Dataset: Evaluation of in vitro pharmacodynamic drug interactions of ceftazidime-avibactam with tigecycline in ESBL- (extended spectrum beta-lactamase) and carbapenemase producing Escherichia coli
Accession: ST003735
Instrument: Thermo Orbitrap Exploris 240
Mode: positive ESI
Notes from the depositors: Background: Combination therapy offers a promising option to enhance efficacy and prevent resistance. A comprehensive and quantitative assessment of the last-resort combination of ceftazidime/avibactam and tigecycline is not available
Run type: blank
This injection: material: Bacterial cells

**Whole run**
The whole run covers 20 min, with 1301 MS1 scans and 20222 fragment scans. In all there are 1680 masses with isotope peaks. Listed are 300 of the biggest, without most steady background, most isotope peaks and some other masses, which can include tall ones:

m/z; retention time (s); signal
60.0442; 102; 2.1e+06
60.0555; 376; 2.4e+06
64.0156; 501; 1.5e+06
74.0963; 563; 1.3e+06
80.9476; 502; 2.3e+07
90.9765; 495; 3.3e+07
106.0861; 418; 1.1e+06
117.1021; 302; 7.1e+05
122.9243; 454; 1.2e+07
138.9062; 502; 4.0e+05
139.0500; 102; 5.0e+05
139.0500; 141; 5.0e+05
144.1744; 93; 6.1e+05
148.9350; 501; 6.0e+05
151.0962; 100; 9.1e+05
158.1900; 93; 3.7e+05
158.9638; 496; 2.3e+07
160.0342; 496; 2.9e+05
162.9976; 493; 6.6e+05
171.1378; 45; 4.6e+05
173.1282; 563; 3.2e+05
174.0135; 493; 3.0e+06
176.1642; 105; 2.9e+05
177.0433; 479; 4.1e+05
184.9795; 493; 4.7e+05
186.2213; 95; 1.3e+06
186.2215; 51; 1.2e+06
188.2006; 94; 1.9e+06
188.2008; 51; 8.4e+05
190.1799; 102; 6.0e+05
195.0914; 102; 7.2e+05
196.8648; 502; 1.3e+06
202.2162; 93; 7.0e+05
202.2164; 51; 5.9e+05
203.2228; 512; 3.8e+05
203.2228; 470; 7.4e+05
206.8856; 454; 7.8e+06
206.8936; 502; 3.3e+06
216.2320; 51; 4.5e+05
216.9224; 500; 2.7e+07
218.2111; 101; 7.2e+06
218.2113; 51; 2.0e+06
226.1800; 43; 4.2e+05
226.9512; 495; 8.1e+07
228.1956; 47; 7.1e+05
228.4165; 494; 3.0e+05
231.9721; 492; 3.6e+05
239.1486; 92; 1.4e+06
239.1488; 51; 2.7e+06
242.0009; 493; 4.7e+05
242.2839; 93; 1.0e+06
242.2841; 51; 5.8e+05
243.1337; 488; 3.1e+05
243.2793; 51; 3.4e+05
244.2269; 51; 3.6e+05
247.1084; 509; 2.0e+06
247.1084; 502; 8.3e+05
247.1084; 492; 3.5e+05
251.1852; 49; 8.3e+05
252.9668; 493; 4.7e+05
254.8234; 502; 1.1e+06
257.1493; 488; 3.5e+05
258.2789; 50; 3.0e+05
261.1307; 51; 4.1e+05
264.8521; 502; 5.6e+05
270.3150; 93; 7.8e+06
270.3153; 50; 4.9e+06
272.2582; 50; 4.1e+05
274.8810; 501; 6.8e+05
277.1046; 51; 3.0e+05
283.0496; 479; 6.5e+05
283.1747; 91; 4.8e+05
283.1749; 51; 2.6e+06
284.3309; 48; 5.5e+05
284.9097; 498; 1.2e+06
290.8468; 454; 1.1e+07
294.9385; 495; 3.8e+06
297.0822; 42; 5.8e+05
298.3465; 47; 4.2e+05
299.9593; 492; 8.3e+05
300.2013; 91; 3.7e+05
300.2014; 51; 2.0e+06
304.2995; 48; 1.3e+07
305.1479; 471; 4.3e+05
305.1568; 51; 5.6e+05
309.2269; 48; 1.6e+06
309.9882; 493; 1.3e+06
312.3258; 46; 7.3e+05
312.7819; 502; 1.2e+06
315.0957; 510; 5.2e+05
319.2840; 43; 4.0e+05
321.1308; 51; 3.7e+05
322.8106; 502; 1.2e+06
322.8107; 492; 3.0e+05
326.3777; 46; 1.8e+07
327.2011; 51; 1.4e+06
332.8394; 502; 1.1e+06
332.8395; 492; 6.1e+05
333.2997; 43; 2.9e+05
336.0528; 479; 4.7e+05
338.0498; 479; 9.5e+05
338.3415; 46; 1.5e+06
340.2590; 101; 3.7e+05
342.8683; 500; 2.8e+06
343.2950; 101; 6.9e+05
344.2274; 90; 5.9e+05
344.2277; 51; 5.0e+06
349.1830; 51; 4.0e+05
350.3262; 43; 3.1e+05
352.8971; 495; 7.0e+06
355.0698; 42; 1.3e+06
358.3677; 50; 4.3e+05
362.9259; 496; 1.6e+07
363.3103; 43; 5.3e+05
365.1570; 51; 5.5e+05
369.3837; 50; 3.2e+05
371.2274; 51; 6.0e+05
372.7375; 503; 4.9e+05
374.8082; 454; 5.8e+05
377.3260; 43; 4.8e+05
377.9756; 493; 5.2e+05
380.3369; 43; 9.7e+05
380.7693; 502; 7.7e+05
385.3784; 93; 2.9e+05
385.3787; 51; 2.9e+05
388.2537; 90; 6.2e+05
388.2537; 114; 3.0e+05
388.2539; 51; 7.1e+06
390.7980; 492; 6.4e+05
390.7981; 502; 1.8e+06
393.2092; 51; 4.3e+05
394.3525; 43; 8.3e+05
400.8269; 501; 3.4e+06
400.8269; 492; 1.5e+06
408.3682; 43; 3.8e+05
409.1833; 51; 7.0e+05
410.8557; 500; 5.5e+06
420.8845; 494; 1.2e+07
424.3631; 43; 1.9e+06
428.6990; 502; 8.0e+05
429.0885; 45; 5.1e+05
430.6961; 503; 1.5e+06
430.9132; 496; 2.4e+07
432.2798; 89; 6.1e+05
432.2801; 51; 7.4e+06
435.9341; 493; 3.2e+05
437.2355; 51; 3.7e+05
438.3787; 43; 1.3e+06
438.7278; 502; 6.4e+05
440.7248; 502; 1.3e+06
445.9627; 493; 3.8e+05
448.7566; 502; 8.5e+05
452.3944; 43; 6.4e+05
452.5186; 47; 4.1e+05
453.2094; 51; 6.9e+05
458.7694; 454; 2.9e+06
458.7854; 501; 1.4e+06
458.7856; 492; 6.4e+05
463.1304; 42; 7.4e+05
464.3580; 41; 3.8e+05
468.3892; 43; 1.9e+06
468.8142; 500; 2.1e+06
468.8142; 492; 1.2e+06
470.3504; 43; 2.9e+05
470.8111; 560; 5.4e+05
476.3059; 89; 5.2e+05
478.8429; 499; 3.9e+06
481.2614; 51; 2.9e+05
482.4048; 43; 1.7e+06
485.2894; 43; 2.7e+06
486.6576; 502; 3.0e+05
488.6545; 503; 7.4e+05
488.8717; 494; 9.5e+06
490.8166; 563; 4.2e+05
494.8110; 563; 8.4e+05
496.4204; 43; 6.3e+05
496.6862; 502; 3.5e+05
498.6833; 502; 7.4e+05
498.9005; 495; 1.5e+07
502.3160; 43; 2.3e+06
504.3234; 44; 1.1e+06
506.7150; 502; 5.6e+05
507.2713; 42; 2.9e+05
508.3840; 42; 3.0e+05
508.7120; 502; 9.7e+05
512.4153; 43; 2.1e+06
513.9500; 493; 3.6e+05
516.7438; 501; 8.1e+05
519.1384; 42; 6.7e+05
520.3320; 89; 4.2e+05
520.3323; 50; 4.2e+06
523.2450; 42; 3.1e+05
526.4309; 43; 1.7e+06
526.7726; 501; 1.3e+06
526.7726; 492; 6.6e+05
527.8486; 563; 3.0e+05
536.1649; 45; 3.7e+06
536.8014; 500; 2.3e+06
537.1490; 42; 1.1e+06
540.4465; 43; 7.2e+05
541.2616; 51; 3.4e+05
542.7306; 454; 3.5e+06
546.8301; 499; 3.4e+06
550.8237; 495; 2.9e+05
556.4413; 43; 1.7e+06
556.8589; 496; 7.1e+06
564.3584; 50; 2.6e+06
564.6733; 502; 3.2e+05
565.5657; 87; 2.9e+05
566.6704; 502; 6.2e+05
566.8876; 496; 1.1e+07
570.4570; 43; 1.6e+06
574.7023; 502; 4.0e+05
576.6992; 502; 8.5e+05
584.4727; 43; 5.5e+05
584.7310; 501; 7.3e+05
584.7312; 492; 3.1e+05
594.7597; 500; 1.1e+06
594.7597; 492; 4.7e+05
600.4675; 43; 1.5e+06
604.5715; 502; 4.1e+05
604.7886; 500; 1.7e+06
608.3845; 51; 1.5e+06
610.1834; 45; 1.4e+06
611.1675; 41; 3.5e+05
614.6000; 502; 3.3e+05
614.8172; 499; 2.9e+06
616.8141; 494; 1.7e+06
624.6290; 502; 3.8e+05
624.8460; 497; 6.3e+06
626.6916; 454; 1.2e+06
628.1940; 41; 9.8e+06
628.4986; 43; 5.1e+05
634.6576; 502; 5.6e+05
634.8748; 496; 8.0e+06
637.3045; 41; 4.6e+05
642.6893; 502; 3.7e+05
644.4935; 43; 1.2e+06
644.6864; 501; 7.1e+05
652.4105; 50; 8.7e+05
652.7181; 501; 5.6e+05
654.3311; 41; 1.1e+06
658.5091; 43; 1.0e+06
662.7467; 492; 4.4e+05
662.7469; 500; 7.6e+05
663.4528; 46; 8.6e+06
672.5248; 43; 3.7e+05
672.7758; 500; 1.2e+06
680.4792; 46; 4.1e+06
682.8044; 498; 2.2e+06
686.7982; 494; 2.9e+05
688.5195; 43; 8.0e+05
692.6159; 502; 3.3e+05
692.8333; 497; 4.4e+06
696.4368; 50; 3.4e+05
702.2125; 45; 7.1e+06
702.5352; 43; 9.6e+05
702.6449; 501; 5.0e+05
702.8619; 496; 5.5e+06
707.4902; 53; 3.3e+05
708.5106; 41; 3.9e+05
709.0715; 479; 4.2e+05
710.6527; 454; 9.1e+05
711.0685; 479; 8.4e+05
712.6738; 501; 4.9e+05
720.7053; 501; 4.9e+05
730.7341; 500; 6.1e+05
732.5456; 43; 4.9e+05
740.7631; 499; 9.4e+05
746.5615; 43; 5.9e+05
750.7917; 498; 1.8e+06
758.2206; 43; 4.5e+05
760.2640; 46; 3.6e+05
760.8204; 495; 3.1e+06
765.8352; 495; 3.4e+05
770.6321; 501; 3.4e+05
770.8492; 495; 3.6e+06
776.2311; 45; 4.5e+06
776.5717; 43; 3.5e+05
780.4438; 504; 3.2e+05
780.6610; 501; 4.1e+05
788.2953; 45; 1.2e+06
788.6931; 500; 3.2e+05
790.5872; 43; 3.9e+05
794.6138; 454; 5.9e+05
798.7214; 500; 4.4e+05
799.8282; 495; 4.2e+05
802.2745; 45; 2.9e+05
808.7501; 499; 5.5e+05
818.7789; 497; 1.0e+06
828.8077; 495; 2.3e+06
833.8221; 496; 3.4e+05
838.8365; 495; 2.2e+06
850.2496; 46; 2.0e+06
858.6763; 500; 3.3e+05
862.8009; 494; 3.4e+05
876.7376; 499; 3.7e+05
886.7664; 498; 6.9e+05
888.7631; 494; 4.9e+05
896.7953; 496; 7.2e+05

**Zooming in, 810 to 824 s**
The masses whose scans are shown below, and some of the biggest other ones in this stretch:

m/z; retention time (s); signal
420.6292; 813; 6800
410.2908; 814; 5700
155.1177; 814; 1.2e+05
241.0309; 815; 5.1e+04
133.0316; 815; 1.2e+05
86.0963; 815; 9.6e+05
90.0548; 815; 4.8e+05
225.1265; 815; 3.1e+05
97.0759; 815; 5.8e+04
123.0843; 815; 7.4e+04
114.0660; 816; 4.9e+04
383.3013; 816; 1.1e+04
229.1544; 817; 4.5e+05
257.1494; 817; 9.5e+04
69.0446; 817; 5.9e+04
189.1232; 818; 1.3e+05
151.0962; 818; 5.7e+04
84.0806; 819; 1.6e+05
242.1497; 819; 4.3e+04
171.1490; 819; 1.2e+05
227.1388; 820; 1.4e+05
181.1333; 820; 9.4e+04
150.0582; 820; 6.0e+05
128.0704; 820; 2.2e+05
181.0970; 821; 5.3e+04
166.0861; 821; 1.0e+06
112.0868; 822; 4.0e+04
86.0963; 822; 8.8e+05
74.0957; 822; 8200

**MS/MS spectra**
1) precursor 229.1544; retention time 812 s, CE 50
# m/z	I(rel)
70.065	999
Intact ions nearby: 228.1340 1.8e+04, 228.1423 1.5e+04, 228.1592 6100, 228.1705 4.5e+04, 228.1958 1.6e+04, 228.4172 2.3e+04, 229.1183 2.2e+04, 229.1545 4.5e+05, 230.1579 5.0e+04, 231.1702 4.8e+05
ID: C11H21N2O3+; most likely C11H20N2O3 as [M+H]+. No structure assigned. Class: Carboxylic acids and derivatives.
Peak assignments: 70.065 C4H8N+

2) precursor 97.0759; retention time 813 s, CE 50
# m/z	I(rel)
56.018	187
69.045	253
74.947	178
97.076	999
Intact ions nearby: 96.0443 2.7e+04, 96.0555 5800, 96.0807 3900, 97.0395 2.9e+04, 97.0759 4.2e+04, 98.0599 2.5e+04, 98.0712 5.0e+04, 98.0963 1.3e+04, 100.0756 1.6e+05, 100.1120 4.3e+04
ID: Composition C5H9N2+; not identified further.

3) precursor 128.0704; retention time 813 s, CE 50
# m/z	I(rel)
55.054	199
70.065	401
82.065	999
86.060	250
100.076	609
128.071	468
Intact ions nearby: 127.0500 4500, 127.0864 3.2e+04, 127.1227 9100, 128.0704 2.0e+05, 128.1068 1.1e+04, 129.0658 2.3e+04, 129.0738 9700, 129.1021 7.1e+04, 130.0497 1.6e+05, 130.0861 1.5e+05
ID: C6H10NO2+; most likely C6H9NO2 as [M+H]+. No structure assigned.
Peak assignments: 55.054 C4H7+ (loss of C2H3NO2); 70.065 C4H8N+ (loss of C2H2O2); 82.065 C5H8N+ (loss of CH2O2); 86.060 C4H8NO+ (loss of C2H2O); 100.076 C5H10NO+ (loss of CO); 128.071 C6H10NO2+ precursor

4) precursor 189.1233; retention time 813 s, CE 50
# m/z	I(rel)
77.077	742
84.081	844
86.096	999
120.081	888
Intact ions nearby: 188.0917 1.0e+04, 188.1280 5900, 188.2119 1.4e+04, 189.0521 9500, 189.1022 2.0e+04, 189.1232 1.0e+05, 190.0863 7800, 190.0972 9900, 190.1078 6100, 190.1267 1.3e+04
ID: Composition C8H17N2O3+; not identified further. Class: Carboxylic acids and derivatives.
Candidates for C8H16N2O3 [M+H]+, with the chance of each: N-alpha-acetyllysine, CC(=O)NC(CCCCN)C(=O)O, p=7%; isoleucylglycine, CCC(C)C(N)C(=O)NCC(=O)O, p=4%; not listed, p=89%
Peak assignments: 84.081 C5H10N+; 86.096 C5H12N+

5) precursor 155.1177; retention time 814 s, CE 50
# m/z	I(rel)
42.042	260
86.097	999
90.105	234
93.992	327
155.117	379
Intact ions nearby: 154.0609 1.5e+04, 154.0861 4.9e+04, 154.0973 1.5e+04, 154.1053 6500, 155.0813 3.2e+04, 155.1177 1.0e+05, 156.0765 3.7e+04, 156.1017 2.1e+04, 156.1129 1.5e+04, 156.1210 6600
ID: C8H15N2O+; most likely C8H14N2O as [M+H]+. No structure assigned.
Peak assignments: 86.097 C5H12N+ (loss of C3H3NO); 155.117 C8H15N2O+ precursor

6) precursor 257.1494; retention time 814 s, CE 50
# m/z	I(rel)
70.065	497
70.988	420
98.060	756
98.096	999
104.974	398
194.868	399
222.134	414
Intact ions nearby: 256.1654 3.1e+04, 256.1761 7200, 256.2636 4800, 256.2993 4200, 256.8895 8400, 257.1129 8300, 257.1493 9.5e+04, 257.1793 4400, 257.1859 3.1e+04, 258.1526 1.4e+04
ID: Composition C12H21N2O4+; not identified further.
Peak assignments: 70.065 C4H8N+; 98.060 C5H8NO+; 98.096 C6H12N+

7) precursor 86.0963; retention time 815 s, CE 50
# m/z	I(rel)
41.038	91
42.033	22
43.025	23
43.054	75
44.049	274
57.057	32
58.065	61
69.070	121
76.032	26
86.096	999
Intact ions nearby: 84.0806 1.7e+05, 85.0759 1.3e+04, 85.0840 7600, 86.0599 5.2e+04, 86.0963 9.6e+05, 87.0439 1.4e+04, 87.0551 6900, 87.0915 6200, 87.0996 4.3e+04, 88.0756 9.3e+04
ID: Composition C5H12N+; not identified further. May be an in-source fragment.
Peak assignments: 41.038 C3H5+ (loss of C2H7N); 42.033 C2H4N+ (loss of C3H8); 43.054 C3H7+ (loss of C2H5N); 44.049 C2H6N+ (loss of C3H6); 58.065 C3H8N+ (loss of C2H4); 69.070 C5H9+ (loss of NH3); 86.096 C5H12N+ precursor

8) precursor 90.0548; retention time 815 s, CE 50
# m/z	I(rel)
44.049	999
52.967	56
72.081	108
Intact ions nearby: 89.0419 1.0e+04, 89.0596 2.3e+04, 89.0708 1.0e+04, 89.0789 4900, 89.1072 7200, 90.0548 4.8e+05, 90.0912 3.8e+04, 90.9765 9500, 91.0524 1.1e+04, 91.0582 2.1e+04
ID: Composition C3H8NO2+; not identified further.
Candidates for C3H7NO2 [M+H]+, with the chance of each: Alanine, CC(N)C(=O)O, p=26%; beta-Alanine, NCCC(=O)O, p=4%; Sarcosine, CNCC(=O)O, p=4%; not listed, p=66%
Peak assignments: 44.049 C2H6N+ (loss of CH2O2)

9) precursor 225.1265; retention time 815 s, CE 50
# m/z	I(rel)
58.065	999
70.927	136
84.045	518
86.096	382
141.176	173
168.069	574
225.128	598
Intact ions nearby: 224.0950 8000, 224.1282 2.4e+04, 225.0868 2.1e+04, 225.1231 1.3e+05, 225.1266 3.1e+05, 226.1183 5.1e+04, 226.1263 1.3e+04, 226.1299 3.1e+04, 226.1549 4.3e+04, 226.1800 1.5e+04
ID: Composition C8H21N2O3S+; not identified further. Class: Organic sulfonic acids and derivatives.
Peak assignments: 58.065 C3H8N+; 84.045 C4H6NO+; 86.096 C5H12N+; 168.069 C5H14NO3S+ (loss of C3H7N); 225.128 C8H21N2O3S+ precursor

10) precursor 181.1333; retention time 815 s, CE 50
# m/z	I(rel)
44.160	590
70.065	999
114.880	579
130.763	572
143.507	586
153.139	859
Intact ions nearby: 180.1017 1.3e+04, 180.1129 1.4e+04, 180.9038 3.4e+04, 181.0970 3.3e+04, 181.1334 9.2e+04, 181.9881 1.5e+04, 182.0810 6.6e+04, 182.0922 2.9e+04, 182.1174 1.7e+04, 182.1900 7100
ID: C10H17N2O+; most likely C10H16N2O as [M+H]+. No structure assigned. Much of the strong signal is not assigned to this ion.

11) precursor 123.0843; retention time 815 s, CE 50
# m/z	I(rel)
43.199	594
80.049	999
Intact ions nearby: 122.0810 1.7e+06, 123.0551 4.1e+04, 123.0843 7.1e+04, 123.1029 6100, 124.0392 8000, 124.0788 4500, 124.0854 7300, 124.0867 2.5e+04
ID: Tentative composition C4H12NO3+. What was isolated is the M+1 isotope of that ion.

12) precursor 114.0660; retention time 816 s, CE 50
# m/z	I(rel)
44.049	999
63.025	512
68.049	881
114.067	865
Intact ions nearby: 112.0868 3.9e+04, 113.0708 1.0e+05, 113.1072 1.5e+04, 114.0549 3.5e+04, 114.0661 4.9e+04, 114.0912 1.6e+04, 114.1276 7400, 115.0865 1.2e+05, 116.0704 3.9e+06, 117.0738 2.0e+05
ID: C4H8N3O+; most likely C4H7N3O as [M+H]+. No structure assigned. The spectrum may be mixed.

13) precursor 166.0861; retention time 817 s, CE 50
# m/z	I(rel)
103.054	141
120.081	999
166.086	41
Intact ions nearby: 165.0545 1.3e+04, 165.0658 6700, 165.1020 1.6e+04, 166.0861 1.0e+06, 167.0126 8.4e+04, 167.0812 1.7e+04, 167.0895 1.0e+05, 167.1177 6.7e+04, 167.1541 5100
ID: [M+H]+ of C9H11NO2: Phenylalanine, NC(Cc1ccccc1)C(=O)O. Class: Carboxylic acids and derivatives.
Candidates for C9H11NO2 [M+H]+, with the chance of each: Phenylalanine, NC(Cc1ccccc1)C(=O)O, p=94%; not listed, p=6%
Peak assignments: 103.054 C8H7+ (loss of CH5NO2); 120.081 C8H10N+ phenylalanine immonium; 166.086 C9H12NO2+ precursor

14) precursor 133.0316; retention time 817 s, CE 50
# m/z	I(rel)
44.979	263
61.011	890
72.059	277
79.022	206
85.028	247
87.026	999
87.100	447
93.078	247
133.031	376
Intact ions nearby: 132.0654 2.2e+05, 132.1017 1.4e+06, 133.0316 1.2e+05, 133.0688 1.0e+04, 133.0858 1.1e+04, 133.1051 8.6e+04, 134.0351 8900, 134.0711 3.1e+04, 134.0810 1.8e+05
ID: Composition C5H9O2S+; not identified further.
Candidates for C5H8O2S [M+H]+, with the chance of each: 3-methylsulfanyloxolan-2-one, CSC1CCOC1=O, p=18%; not listed, p=82%
Peak assignments: 44.979 CHS+ (loss of C4H8O2); 61.011 C2H5S+ (loss of C3H4O2); 79.022 C2H7OS+ (loss of C3H2O); 85.028 C4H5O2+ (loss of CH4S); 87.026 C4H7S+ (loss of CH2O2); 133.031 C5H9O2S+ precursor

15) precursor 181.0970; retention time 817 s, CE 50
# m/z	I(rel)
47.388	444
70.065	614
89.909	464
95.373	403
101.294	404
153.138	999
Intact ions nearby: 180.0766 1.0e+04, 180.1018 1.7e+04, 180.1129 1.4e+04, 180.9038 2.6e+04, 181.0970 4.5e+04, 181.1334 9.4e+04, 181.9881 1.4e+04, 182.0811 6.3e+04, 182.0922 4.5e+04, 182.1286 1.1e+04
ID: Composition C9H13N2O2+; not identified further. This scan alone may not settle the call. Much of the strong signal is not assigned to this ion. The spectrum may be mixed.

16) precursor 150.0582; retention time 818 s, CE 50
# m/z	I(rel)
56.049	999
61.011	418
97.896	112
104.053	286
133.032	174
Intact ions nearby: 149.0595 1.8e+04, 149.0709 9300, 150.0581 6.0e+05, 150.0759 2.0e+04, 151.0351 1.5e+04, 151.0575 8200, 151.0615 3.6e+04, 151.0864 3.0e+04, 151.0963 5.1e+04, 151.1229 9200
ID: C5H12NO2S+; most likely C5H11NO2S as [M+H]+. No structure assigned.
Candidates for C5H11NO2S [M+H]+, with the chance of each: Methionine, CSCCC(N)C(=O)O, p=32%; not listed, p=68%
Peak assignments: 56.049 C3H6N+ (loss of C2H6O2S); 61.011 C2H5S+ (loss of C3H7NO2); 104.053 C4H10NS+ (loss of CH2O2); 133.032 C5H9O2S+ (loss of NH3)

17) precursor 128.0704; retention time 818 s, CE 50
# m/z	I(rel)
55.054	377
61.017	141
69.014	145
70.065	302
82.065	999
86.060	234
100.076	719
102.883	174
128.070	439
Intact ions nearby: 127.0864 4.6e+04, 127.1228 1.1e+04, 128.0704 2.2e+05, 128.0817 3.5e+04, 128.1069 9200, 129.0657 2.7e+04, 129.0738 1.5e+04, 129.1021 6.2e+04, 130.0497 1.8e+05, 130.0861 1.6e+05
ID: Composition C6H10NO2+; not identified further.
Peak assignments: 55.054 C4H7+ (loss of C2H3NO2); 70.065 C4H8N+ (loss of C2H2O2); 82.065 C5H8N+ (loss of CH2O2); 86.060 C4H8NO+ (loss of C2H2O); 100.076 C5H10NO+ (loss of CO); 128.070 C6H10NO2+ precursor

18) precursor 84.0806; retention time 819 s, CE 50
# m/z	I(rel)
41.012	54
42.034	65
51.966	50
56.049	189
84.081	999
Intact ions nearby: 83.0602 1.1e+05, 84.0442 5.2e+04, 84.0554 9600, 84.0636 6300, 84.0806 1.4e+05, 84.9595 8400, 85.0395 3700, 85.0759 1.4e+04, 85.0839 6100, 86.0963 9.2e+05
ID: Composition C5H10N+; not identified further. May be an in-source fragment.
Peak assignments: 42.034 C2H4N+ (loss of C3H6); 56.049 C3H6N+ (loss of C2H4); 84.081 C5H10N+ precursor

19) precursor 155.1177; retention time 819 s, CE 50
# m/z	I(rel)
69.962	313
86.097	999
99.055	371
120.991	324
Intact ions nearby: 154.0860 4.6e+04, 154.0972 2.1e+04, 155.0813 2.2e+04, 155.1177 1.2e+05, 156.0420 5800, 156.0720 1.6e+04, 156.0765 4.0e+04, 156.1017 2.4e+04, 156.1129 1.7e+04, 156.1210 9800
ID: Composition C8H15N2O+; not identified further.
Peak assignments: 86.097 C5H12N+ (loss of C3H3NO); 99.055 C4H7N2O+ (loss of C4H8)

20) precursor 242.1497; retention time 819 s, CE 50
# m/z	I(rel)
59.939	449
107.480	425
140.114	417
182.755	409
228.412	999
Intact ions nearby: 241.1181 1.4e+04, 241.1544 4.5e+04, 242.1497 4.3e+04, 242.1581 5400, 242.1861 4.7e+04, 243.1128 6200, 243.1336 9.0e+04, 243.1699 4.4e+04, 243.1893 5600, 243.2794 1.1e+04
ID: Composition C11H20N3O3+; not identified further. Another ion of the same compound would help confirm this. Much of the strong signal is not assigned to this ion. The spectrum may be mixed.

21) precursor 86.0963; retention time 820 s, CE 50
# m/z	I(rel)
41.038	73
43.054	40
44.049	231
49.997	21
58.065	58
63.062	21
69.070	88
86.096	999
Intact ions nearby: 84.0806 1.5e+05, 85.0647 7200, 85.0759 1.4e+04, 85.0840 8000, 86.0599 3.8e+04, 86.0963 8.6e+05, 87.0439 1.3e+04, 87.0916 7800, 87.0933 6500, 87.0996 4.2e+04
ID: Composition C5H12N+; not identified further. May be an in-source fragment.
Peak assignments: 41.038 C3H5+ (loss of C2H7N); 43.054 C3H7+ (loss of C2H5N); 44.049 C2H6N+ (loss of C3H6); 58.065 C3H8N+ (loss of C2H4); 69.070 C5H9+ (loss of NH3); 86.096 C5H12N+ precursor

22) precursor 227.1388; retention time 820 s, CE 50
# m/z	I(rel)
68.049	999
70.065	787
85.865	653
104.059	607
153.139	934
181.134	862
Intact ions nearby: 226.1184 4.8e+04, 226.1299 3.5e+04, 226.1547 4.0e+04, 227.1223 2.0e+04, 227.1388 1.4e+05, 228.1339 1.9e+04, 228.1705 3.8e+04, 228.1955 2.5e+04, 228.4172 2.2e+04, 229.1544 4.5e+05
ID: C11H19N2O3+; most likely C11H18N2O3 as [M+H]+. No structure assigned. Class: Carboxylic acids and derivatives.
Peak assignments: 68.049 C4H6N+; 70.065 C4H8N+; 153.139 C9H17N2+ (loss of C2H2O3); 181.134 C10H17N2O+ (loss of CH2O2)

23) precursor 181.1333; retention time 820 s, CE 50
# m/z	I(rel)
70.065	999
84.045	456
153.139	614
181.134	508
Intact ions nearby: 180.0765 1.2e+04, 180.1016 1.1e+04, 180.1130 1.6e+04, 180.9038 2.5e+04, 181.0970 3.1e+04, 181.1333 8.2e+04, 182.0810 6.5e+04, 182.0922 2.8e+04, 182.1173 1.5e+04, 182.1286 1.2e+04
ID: Composition C10H17N2O+; not identified further.
Peak assignments: 70.065 C4H8N+; 84.045 C4H6NO+ (loss of C6H11N); 153.139 C9H17N2+ (loss of CO); 181.134 C10H17N2O+ precursor

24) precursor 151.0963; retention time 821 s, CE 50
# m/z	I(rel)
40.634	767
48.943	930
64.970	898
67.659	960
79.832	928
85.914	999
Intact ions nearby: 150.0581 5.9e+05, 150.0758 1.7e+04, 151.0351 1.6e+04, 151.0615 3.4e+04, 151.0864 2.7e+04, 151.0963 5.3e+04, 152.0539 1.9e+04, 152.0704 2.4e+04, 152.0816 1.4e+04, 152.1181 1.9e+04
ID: Tentative composition C6H15O4+. Much of the strong signal is not assigned to this ion. The spectrum may be mixed.

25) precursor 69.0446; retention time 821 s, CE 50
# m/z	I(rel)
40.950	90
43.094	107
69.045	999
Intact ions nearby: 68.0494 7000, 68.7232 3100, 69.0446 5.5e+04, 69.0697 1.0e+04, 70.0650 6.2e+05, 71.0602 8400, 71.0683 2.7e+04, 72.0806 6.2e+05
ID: Composition C3H5N2+; not identified further. May be an in-source fragment.

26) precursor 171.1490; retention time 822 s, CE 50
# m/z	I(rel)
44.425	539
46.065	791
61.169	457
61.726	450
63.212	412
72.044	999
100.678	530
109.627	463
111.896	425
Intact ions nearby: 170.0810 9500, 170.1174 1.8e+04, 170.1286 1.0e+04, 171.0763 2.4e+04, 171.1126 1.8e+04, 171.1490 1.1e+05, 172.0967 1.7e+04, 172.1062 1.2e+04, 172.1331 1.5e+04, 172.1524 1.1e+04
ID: C9H19N2O+; most likely C9H18N2O as [M+H]+. No structure assigned. Much of the strong signal is not assigned to this ion.

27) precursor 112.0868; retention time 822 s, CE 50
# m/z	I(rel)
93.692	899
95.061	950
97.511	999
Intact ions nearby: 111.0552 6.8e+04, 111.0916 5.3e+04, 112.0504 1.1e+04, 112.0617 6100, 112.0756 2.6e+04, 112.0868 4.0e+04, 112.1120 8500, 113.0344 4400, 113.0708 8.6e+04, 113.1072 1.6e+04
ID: Composition C5H10N3+; not identified further. This scan alone may not settle the call. Much of the strong signal is not assigned to this ion. The spectrum may be mixed.

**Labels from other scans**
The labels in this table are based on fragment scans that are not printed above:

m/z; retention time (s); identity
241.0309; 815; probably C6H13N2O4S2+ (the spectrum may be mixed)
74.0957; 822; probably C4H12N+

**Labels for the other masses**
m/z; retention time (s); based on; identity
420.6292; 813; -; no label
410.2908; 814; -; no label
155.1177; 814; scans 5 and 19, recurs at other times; probably C8H14N2O [M+H]+ (perhaps background, or a peak's tail)
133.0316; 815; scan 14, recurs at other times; C5H9O2S+ (perhaps background, or a peak's tail)
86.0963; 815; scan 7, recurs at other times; C5H12N+ (perhaps background, or a peak's tail)
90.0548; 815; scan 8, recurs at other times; C3H8NO2+ (perhaps background, or a peak's tail)
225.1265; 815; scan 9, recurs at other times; C8H21N2O3S+ (perhaps background, or a peak's tail)
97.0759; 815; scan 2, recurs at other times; probably C5H9N2+ (perhaps background, or a peak's tail)
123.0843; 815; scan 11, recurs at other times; perhaps an isotope peak of C4H12NO3+ (perhaps background, or a peak's tail)
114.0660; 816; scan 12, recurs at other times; probably C4H7N3O [M+H]+ (the spectrum may be mixed) (perhaps background, or a peak's tail)
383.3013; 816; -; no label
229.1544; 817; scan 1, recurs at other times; probably C11H20N2O3 [M+H]+ (perhaps background, or a peak's tail)
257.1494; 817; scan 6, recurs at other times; C12H21N2O4+ (perhaps background, or a peak's tail)
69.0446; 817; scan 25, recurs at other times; probably C3H5N2+ (perhaps background, or a peak's tail)
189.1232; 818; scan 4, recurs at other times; C8H17N2O3+ (perhaps background, or a peak's tail)
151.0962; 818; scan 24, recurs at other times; tentatively C6H15O4+ (the spectrum may be mixed) (perhaps background, or a peak's tail)
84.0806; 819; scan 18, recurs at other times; C5H10N+ (perhaps background, or a peak's tail)
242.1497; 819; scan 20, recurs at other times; probably C11H20N3O3+ (the spectrum may be mixed) (perhaps background, or a peak's tail)
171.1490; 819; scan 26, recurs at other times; probably C9H18N2O [M+H]+ (the spectrum may be mixed) (perhaps background, or a peak's tail)
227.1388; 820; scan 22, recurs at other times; probably C11H18N2O3 [M+H]+ (perhaps background, or a peak's tail)
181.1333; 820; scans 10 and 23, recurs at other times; probably C10H16N2O [M+H]+ (the spectrum may be mixed) (perhaps background, or a peak's tail)
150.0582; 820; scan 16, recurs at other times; probably C5H11NO2S [M+H]+ (perhaps background, or a peak's tail)
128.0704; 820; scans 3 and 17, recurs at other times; probably C6H9NO2 [M+H]+ (perhaps background, or a peak's tail)
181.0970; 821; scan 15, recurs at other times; probably C9H13N2O2+ (the spectrum may be mixed) (perhaps background, or a peak's tail)
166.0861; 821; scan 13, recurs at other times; Phenylalanine, C9H11NO2 [M+H]+ (perhaps background, or a peak's tail)
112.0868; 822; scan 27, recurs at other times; probably C5H10N3+ (the spectrum may be mixed) (perhaps background, or a peak's tail)
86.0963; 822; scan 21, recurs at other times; C5H12N+ (perhaps background, or a peak's tail)